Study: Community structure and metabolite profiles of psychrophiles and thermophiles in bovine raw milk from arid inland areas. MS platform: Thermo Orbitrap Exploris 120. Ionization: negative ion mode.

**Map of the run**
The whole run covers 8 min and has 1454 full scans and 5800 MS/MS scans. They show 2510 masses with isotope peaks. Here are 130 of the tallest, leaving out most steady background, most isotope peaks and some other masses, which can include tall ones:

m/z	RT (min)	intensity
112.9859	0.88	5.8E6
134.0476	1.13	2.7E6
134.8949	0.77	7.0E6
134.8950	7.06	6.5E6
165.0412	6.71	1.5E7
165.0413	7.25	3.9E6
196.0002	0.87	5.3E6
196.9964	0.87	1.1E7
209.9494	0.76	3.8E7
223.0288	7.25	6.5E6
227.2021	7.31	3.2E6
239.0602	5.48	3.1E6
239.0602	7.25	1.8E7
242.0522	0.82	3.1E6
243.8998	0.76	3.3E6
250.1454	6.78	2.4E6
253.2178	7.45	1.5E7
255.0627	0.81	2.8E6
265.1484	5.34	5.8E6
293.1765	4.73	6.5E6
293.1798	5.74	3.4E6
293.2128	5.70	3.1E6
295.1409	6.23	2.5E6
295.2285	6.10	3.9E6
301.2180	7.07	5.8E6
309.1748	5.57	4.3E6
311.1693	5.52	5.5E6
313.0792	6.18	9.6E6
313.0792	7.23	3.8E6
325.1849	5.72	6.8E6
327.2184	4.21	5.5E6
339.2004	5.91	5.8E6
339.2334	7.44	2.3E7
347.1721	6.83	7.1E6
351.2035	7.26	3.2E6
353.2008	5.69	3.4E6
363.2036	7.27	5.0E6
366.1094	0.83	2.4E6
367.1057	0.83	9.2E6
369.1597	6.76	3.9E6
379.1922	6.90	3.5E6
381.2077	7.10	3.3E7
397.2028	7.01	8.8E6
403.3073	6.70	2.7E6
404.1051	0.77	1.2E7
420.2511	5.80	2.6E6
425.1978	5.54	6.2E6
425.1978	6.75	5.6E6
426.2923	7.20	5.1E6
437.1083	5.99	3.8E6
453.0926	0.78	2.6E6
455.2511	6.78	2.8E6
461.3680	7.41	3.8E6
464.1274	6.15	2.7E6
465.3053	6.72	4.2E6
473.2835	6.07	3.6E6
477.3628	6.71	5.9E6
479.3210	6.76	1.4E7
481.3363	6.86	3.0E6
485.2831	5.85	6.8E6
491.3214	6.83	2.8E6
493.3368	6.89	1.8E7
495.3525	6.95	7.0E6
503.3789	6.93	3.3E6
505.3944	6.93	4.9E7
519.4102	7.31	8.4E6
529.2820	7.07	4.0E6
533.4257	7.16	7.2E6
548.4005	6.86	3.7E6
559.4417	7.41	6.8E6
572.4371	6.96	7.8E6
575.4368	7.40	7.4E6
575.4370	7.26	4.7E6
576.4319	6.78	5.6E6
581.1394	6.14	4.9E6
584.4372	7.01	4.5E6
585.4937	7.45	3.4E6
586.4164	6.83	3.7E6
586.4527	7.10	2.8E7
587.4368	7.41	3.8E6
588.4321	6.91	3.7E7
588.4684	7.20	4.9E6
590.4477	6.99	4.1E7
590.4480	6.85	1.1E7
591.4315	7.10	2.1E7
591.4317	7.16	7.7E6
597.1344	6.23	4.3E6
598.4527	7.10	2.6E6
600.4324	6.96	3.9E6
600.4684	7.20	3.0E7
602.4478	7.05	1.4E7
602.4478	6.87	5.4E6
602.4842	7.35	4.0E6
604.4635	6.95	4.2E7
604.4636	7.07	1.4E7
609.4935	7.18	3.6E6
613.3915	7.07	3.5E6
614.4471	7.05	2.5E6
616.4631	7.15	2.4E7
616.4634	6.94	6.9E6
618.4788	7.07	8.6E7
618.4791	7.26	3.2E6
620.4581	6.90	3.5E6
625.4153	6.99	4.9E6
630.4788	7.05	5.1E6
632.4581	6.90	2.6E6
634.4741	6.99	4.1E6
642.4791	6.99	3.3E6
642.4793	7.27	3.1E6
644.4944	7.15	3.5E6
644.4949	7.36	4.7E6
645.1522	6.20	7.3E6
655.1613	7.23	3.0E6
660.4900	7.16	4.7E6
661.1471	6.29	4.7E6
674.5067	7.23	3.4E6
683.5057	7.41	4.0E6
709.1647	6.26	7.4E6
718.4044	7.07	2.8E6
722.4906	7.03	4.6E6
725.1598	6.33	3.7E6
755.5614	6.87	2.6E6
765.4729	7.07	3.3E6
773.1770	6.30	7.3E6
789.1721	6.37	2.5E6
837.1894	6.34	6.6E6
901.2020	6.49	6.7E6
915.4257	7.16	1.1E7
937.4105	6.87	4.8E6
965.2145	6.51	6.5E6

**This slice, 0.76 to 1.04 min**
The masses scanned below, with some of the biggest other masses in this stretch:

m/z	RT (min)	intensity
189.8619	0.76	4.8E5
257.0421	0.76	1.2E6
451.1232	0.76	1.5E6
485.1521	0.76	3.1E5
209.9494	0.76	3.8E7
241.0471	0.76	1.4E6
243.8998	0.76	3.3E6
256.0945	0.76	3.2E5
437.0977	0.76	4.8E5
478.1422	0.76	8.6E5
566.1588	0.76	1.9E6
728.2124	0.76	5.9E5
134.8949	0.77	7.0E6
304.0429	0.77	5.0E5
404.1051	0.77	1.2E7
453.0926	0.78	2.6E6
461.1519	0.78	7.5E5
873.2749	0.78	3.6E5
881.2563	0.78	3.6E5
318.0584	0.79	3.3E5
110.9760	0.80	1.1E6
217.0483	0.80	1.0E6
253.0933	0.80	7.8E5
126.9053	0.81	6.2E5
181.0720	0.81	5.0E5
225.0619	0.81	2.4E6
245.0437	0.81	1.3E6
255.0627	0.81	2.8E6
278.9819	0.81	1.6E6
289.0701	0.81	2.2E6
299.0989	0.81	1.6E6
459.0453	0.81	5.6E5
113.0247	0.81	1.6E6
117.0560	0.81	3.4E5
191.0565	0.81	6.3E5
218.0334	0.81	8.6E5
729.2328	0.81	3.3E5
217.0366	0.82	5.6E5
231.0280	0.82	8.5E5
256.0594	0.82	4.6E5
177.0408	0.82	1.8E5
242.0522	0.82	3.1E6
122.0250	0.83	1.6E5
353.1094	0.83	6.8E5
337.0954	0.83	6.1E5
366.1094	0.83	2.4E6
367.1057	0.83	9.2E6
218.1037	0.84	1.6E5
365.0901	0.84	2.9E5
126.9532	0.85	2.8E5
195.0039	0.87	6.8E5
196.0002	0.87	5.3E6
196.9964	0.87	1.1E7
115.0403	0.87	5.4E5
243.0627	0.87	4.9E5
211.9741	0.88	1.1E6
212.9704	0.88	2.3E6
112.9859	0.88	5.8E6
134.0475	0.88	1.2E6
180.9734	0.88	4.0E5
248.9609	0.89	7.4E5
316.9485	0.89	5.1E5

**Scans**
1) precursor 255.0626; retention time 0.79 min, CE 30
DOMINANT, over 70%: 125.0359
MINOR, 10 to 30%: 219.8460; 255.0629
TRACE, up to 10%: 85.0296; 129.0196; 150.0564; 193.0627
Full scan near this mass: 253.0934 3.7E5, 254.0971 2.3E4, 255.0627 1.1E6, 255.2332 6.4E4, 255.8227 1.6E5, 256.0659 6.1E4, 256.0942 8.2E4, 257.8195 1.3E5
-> Tentatively Cc1cn(C2CC(O)C(C(=O)O)O2)c(=O)[nH]c1=O or a related isomer (C10H12N2O6, [M-H]-).
Peak formulas, by exact mass: 125.0359 = C5H5N2O2- | 129.0196 = C5H5O4- | 255.0629 = precursor
Chance of each structure for C10H12N2O6 [M-H]-: 0.36 Cc1cn(C2CC(O)C(C(=O)O)O2)c(=O)[nH]c1=O | 0.11 Cc1cn(C2CC3OOOCC3O2)c(=O)[nH]c1=O | 0.06 Cc1cn(C2OC(CO)=C(O)C2O)c(=O)[nH]c1=O | 0.47 none of these

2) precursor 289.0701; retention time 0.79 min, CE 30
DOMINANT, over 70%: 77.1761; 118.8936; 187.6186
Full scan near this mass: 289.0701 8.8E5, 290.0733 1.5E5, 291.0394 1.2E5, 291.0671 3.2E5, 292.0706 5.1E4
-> The ion is C9H18ClO8-. Another ion of the same compound would help confirm this. Some main peaks are unassigned, so the spectrum may be mixed.

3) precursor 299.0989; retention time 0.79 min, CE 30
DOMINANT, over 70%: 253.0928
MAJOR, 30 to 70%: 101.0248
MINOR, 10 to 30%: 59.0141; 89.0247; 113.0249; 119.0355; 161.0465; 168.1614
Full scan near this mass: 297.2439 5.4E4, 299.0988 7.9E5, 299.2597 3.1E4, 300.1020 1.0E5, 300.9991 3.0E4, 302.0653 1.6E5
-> Comes out with scan 2, and the two masses fit one molecule, C9H18O8, as [M+Cl]- there and [M+HCOO]- here. So this ion is probably C10H19O10-.
Peak formulas, by exact mass: 59.0141 = C2H3O2- | 89.0247 = C3H5O3- | 101.0248 = C4H5O3- | 113.0249 = C5H5O3- | 119.0355 = C4H7O4- | 161.0465 = C6H9O5- | 253.0928 = C9H17O8- loss of CH2O2

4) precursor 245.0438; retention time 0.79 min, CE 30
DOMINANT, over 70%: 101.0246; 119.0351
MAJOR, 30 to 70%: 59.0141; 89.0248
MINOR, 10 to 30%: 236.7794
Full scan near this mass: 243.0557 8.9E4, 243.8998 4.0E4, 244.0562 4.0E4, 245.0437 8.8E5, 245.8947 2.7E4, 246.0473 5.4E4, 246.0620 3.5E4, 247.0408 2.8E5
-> Candidate ion formulas, none certain: C6H14O8P- 0.63; C7H14ClO7- 0.30. If right, neutral C6H15O8P, [M-H]-. If C6H14O8P-: peaks explained: 119.0351 C4H7O4-, 101.0246 C4H5O3-, 89.0248 C3H5O3-, 59.0141 C2H3O2-. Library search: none.

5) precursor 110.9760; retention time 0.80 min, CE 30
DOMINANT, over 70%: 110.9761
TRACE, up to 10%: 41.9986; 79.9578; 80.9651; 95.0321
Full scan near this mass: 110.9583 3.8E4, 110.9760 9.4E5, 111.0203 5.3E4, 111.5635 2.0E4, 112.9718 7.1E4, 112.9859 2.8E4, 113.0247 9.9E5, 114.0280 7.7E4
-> Likely formula CH4O4S ([M-H]-, ion CH3O4S-).
Peak formulas, by exact mass: 80.9651 = HO3S- loss of CH2O | 110.9761 = precursor
Chance of each structure for CH4O4S [M-H]-: 0.33 Hydroxymethanesulfonic acid, O=S(=O)(O)CO | 0.26 Methyl bisulfate, COS(=O)(=O)O | 0.41 none of these

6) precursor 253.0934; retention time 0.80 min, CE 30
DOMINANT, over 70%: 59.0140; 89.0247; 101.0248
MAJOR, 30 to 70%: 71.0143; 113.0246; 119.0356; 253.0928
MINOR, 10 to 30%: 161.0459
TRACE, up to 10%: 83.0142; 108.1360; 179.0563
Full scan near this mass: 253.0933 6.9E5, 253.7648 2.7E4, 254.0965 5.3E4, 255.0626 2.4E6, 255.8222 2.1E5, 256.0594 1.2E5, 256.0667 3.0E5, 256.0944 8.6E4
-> Appears at about the same time as scan 2, and the two masses fit one molecule, C9H18O8, as [M+Cl]- there and [M-H]- here. So this ion is probably C9H17O8-.
Peak formulas, by exact mass: 59.0140 = C2H3O2- | 71.0143 = C3H3O2- | 83.0142 = C4H3O2- | 89.0247 = C3H5O3- | 101.0248 = C4H5O3- | 113.0246 = C5H5O3- | 119.0356 = C4H7O4- | 161.0459 = C6H9O5- loss of C3H8O3 | 179.0563 = C6H11O6- loss of C3H6O2 | 253.0928 = precursor

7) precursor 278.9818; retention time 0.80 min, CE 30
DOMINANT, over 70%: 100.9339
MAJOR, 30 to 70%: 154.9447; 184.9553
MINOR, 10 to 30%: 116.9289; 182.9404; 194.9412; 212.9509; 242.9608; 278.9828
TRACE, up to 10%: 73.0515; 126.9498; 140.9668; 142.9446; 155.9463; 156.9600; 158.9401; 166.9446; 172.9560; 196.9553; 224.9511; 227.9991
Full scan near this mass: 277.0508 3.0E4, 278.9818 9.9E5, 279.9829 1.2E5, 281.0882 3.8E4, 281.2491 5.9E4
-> Likely inorganic or metal-containing ion.

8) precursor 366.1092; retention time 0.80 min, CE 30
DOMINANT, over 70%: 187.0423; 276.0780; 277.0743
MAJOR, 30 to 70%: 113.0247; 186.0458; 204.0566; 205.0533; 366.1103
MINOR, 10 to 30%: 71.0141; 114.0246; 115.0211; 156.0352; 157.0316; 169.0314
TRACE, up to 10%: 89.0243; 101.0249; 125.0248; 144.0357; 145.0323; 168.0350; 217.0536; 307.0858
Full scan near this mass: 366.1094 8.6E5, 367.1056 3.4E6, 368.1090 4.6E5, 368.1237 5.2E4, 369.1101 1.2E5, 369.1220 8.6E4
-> Neutral losses: C6H10O5 to 204.0566, C6H12O6 to 186.0458. Formula: undetermined. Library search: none.

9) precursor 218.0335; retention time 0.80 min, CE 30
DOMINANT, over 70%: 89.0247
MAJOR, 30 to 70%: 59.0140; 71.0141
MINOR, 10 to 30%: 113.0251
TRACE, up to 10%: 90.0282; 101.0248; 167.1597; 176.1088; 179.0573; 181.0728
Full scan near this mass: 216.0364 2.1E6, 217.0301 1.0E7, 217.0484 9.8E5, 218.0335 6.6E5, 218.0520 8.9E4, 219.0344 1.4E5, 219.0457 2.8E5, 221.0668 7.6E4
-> Formula: undetermined. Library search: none.

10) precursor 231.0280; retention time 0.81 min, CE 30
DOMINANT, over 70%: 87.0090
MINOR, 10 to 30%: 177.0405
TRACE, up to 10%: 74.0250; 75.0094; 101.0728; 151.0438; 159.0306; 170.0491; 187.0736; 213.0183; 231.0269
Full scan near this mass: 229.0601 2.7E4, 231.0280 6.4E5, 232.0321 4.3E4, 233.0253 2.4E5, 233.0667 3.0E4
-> Tentatively Gluconic acid, O=C(O)C(O)C(O)C(O)C(O)CO or a related isomer (C6H12O7, [M+Cl]-).
Peak formulas, by exact mass: 87.0090 = C3H3O3- | 177.0405 = C6H9O6- | 231.0269 = precursor

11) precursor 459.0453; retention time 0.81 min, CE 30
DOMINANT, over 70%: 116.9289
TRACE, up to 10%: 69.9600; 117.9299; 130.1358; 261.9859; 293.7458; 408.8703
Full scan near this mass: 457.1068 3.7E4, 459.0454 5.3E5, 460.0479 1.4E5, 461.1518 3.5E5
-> Likely inorganic or metal-containing ion.

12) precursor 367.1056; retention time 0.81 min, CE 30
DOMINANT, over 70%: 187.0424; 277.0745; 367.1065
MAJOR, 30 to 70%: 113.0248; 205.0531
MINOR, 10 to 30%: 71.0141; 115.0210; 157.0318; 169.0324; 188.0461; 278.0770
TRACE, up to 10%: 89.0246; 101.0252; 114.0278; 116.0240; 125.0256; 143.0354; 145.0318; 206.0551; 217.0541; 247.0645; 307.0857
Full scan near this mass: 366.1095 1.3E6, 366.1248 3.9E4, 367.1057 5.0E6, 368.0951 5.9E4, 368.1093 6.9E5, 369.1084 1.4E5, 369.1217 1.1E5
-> Neutral losses: C6H10O5 to 205.0531, C6H12O6 to 187.0424. Formula: undetermined. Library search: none.

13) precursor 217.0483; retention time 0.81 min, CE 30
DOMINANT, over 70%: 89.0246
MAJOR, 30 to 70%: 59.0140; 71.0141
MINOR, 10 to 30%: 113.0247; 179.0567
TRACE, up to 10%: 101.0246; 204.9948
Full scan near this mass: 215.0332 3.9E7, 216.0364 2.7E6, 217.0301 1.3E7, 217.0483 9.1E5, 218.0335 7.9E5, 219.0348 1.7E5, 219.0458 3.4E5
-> Candidate ion formulas, none certain: C5H14O7P- 0.47. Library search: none. The spectrum may be mixed.

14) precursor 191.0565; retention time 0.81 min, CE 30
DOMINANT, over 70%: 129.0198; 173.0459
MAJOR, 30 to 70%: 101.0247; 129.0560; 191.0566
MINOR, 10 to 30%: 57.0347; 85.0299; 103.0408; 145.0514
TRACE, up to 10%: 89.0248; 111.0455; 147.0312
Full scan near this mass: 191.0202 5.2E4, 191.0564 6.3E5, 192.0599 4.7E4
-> The ion is C7H11O6-.
Peak formulas, by exact mass: 57.0347 = C3H5O- | 85.0299 = C4H5O2- | 89.0248 = C3H5O3- | 101.0247 = C4H5O3- loss of C3H6O3 | 103.0408 = C4H7O3- loss of C3H4O3 | 111.0455 = C6H7O2- loss of CH4O4 | 129.0198 = C5H5O4- loss of C2H6O2 | 129.0560 = C6H9O3- loss of CH2O3 | 145.0514 = C6H9O4- loss of CH2O2 | 147.0312 = C5H7O5- loss of C2H4O | 173.0459 = C7H9O5- loss of H2O | 191.0566 = precursor

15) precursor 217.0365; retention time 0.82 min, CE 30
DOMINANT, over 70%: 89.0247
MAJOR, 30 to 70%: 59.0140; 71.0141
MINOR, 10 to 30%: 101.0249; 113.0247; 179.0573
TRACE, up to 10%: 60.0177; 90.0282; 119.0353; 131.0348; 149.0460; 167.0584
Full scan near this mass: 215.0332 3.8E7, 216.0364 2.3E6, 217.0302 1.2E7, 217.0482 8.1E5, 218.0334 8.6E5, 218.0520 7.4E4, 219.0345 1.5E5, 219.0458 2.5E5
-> Candidate ion formulas, none certain: C8H9O7- 0.60. If right, neutral C8H10O7, [M-H]-. If C8H9O7-: fragment formulas: 113.0247 C5H5O3-, 101.0249 C4H5O3-, 89.0247 C3H5O3-, 71.0141 C3H3O2-, 59.0140 C2H3O2-. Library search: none. The spectrum may be mixed.

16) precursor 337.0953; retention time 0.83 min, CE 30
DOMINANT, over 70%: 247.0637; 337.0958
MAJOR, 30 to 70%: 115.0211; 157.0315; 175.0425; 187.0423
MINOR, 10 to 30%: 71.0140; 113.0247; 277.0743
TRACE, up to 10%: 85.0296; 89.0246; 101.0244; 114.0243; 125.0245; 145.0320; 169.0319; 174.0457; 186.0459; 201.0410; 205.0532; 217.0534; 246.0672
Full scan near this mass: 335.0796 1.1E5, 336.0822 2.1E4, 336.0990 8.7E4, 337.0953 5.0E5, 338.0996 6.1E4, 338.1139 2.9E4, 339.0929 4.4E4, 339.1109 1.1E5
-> Neutral losses: C2H4O2 to 277.0743, C6H10O5 to 175.0425, C6H12O6 to 157.0315. Formula: undetermined. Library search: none.

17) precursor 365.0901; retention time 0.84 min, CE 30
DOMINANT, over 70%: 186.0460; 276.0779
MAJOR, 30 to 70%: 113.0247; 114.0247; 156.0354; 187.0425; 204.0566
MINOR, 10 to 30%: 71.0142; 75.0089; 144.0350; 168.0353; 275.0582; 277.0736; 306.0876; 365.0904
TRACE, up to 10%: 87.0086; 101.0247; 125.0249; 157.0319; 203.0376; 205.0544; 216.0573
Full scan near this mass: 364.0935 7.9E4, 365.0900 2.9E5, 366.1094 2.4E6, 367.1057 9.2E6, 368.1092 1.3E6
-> Formula: undetermined. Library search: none.

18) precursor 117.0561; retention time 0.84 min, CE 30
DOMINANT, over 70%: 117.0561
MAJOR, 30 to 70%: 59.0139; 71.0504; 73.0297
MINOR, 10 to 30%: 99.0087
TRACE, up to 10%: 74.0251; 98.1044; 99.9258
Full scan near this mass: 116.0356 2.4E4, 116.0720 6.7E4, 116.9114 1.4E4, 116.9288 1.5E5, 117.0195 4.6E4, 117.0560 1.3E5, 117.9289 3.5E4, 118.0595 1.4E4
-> The ion is C5H9O3-. Likely class: Fatty Acyls.
Peak formulas, by exact mass: 59.0139 = C2H3O2- loss of C3H6O | 71.0504 = C4H7O- loss of CH2O2 | 73.0297 = C3H5O2- loss of C2H4O | 117.0561 = precursor

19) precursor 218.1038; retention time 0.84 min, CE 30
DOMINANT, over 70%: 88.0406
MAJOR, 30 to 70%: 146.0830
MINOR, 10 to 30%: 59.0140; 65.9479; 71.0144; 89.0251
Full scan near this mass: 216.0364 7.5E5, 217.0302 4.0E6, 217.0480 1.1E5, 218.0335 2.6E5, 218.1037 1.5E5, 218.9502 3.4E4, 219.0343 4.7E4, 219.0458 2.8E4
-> The ion is C9H16NO5-.
Peak formulas, by exact mass: 59.0140 = C2H3O2- | 71.0144 = C3H3O2- | 88.0406 = C3H6NO2- | 89.0251 = C3H5O3- | 146.0830 = C6H12NO3- loss of C3H4O2

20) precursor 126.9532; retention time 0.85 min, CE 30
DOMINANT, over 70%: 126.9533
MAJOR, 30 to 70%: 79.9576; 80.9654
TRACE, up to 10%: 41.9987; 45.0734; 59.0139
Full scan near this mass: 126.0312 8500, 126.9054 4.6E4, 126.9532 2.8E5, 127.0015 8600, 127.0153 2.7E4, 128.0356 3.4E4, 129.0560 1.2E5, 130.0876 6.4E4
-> Likely formula CH4O3S2 ([M-H]-, ion CH3O3S2-).
Peak formulas, by exact mass: 80.9654 = HO3S- loss of CH2S | 126.9533 = precursor
Chance of each structure for CH4O3S2 [M-H]-: 0.38 sulfanylmethanesulfonic acid, O=S(=O)(O)CS | 0.37 sulfosulfanylmethane, CSS(=O)(=O)O | 0.25 none of these

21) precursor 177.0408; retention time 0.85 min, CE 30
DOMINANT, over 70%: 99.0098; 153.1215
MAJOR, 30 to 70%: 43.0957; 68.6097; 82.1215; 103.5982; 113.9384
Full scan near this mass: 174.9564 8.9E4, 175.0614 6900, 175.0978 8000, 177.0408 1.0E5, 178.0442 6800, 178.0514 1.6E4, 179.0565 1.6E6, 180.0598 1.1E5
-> Elutes with scan 10, which has this ion among its fragments, so it may be a piece formed before the scan. From this scan alone: The ion is C6H9O6-. Another ion of the same compound would help confirm this. Some main peaks are unassigned, so the spectrum may be mixed.

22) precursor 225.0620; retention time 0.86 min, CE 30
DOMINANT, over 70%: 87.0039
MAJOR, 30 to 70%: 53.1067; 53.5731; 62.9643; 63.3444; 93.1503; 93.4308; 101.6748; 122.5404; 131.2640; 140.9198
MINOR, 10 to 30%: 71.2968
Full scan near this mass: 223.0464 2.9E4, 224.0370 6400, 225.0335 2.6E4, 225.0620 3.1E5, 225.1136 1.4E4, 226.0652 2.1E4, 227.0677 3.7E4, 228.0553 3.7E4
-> Ion formula probably C7H13O8-. Some main peaks are unassigned, so the spectrum may be mixed.

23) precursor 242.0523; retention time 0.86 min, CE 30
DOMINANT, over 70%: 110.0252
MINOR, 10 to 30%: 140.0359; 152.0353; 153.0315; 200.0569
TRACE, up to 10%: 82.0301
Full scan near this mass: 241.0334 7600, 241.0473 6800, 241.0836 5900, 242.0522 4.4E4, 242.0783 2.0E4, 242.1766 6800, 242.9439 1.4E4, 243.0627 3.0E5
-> Candidate ion formulas, none certain: C6H12NO9- 0.30. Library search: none.

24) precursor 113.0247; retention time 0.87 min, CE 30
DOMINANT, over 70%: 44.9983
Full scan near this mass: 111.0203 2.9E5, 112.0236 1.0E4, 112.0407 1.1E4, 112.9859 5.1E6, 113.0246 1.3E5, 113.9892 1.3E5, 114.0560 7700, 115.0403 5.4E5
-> Likely formula C5H6O3 ([M-H]-, ion C5H5O3-). This scan alone may not settle the call. The spectrum may be mixed.
Peak formulas, by exact mass: 44.9983 = CHO2- loss of C4H4O
Chance of each structure for C5H6O3 [M-H]-: 0.10 2-oxopent-4-enoate, C=CCC(=O)C(=O)O | 0.05 3-methyl-2-oxobut-3-enoic acid, C=C(C)C(=O)C(=O)O | 0.85 none of these

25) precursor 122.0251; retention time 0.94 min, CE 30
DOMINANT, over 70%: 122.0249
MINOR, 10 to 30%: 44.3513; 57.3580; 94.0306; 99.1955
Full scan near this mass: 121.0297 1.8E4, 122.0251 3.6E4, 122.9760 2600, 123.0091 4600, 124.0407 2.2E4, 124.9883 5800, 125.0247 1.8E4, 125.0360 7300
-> The ion is C6H4NO2-. This scan alone may not settle the call.

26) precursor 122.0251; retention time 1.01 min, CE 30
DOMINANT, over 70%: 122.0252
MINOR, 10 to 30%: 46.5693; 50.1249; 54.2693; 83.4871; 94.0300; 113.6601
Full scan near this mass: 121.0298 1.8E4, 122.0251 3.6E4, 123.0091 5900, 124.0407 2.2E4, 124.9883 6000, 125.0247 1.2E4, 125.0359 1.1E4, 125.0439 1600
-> The ion is C6H4NO2-. This scan alone may not settle the call.

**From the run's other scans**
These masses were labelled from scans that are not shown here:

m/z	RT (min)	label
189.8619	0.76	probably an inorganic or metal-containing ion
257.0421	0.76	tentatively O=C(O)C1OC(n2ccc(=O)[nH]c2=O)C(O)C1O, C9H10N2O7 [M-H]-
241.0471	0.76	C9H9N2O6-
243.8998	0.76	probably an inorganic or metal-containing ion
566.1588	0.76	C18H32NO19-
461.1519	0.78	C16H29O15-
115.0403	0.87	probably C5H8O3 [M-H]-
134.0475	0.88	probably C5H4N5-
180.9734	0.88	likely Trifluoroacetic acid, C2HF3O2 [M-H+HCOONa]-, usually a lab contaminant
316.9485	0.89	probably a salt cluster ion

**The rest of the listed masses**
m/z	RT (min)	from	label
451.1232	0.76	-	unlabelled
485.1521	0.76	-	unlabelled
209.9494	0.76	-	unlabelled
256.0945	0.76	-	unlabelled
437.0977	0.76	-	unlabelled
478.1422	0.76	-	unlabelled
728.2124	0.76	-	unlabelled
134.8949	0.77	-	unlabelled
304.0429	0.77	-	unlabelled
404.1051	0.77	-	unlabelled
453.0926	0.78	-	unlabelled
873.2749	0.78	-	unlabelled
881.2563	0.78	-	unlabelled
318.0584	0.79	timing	probably [M+NO3]- of the molecule that gives 255.0627 (tentatively Cc1cn(C2CC(O)C(C(=O)O)O2)c(=O)[nH]c1=O or an isomer)
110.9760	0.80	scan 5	probably CH4O4S [M-H]-
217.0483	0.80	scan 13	unlabelled
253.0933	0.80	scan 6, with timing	probably [M-H]- of the molecule that gives 289.0701 (C9H18O8)
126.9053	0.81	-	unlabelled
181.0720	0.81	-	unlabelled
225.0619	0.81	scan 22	tentatively C7H13O8- (the spectrum may be mixed)
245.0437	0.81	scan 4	unlabelled
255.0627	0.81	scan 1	tentatively Cc1cn(C2CC(O)C(C(=O)O)O2)c(=O)[nH]c1=O or an isomer, C10H12N2O6 [M-H]-
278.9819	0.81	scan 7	probably an inorganic or metal-containing ion
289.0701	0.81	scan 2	probably C9H18ClO8- (the spectrum may be mixed), which with 253.0933 and 299.0989 fits [M+Cl]- of C9H18O8
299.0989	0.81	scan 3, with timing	probably [M+HCOO]- of the molecule that gives 289.0701 (C9H18O8)
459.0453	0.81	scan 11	probably an inorganic or metal-containing ion
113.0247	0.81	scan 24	probably C5H6O3 [M-H]- (the spectrum may be mixed)
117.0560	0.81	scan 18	C5H9O3-
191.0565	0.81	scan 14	C7H11O6-
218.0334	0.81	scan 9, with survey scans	probably an isotope peak of 215.0332
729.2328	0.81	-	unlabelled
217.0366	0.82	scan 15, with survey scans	probably an isotope peak of 215.0332
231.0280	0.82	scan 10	tentatively Gluconic acid or an isomer, C6H12O7 [M+Cl]-
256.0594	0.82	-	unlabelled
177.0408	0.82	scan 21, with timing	C6H9O6-, probably an in-source fragment of the molecule that gives 231.0280 (tentatively Gluconic acid or an isomer)
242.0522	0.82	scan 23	unlabelled
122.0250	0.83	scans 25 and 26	probably C6H4NO2-
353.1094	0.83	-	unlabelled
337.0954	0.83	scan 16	unlabelled
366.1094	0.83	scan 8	unlabelled
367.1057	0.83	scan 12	unlabelled
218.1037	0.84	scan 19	C9H16NO5-
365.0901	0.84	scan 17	unlabelled
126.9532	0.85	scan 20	probably CH4O3S2 [M-H]-
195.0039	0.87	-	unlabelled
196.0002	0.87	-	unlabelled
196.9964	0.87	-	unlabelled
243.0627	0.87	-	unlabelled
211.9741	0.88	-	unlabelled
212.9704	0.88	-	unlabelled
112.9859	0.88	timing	probably [M-H]- of the molecule that gives 180.9734 (likely Trifluoroacetic acid), usually a lab contaminant
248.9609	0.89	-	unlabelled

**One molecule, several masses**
- At 0.81 min, 2 masses probably come from one molecule, tentatively Cc1cn(C2CC(O)C(C(=O)O)O2)c(=O)[nH]c1=O or an isomer (C10H12N2O6): 255.0627 [M-H]- and 318.0584 [M+NO3]-.
- At 0.81 min, 3 masses probably come from one molecule, C9H18O8: 289.0701 [M+Cl]-, 253.0933 [M-H]- and 299.0989 [M+HCOO]-.
- At 0.82 min, 2 masses probably come from one molecule, tentatively Gluconic acid or an isomer (C6H12O7): 231.0280 [M+Cl]- and 177.0408 fragment.
- At 0.88 min, 2 masses probably come from one molecule, likely Trifluoroacetic acid (C2HF3O2), usually a lab contaminant: 180.9734 [M-H+HCOONa]- and 112.9859 [M-H]-.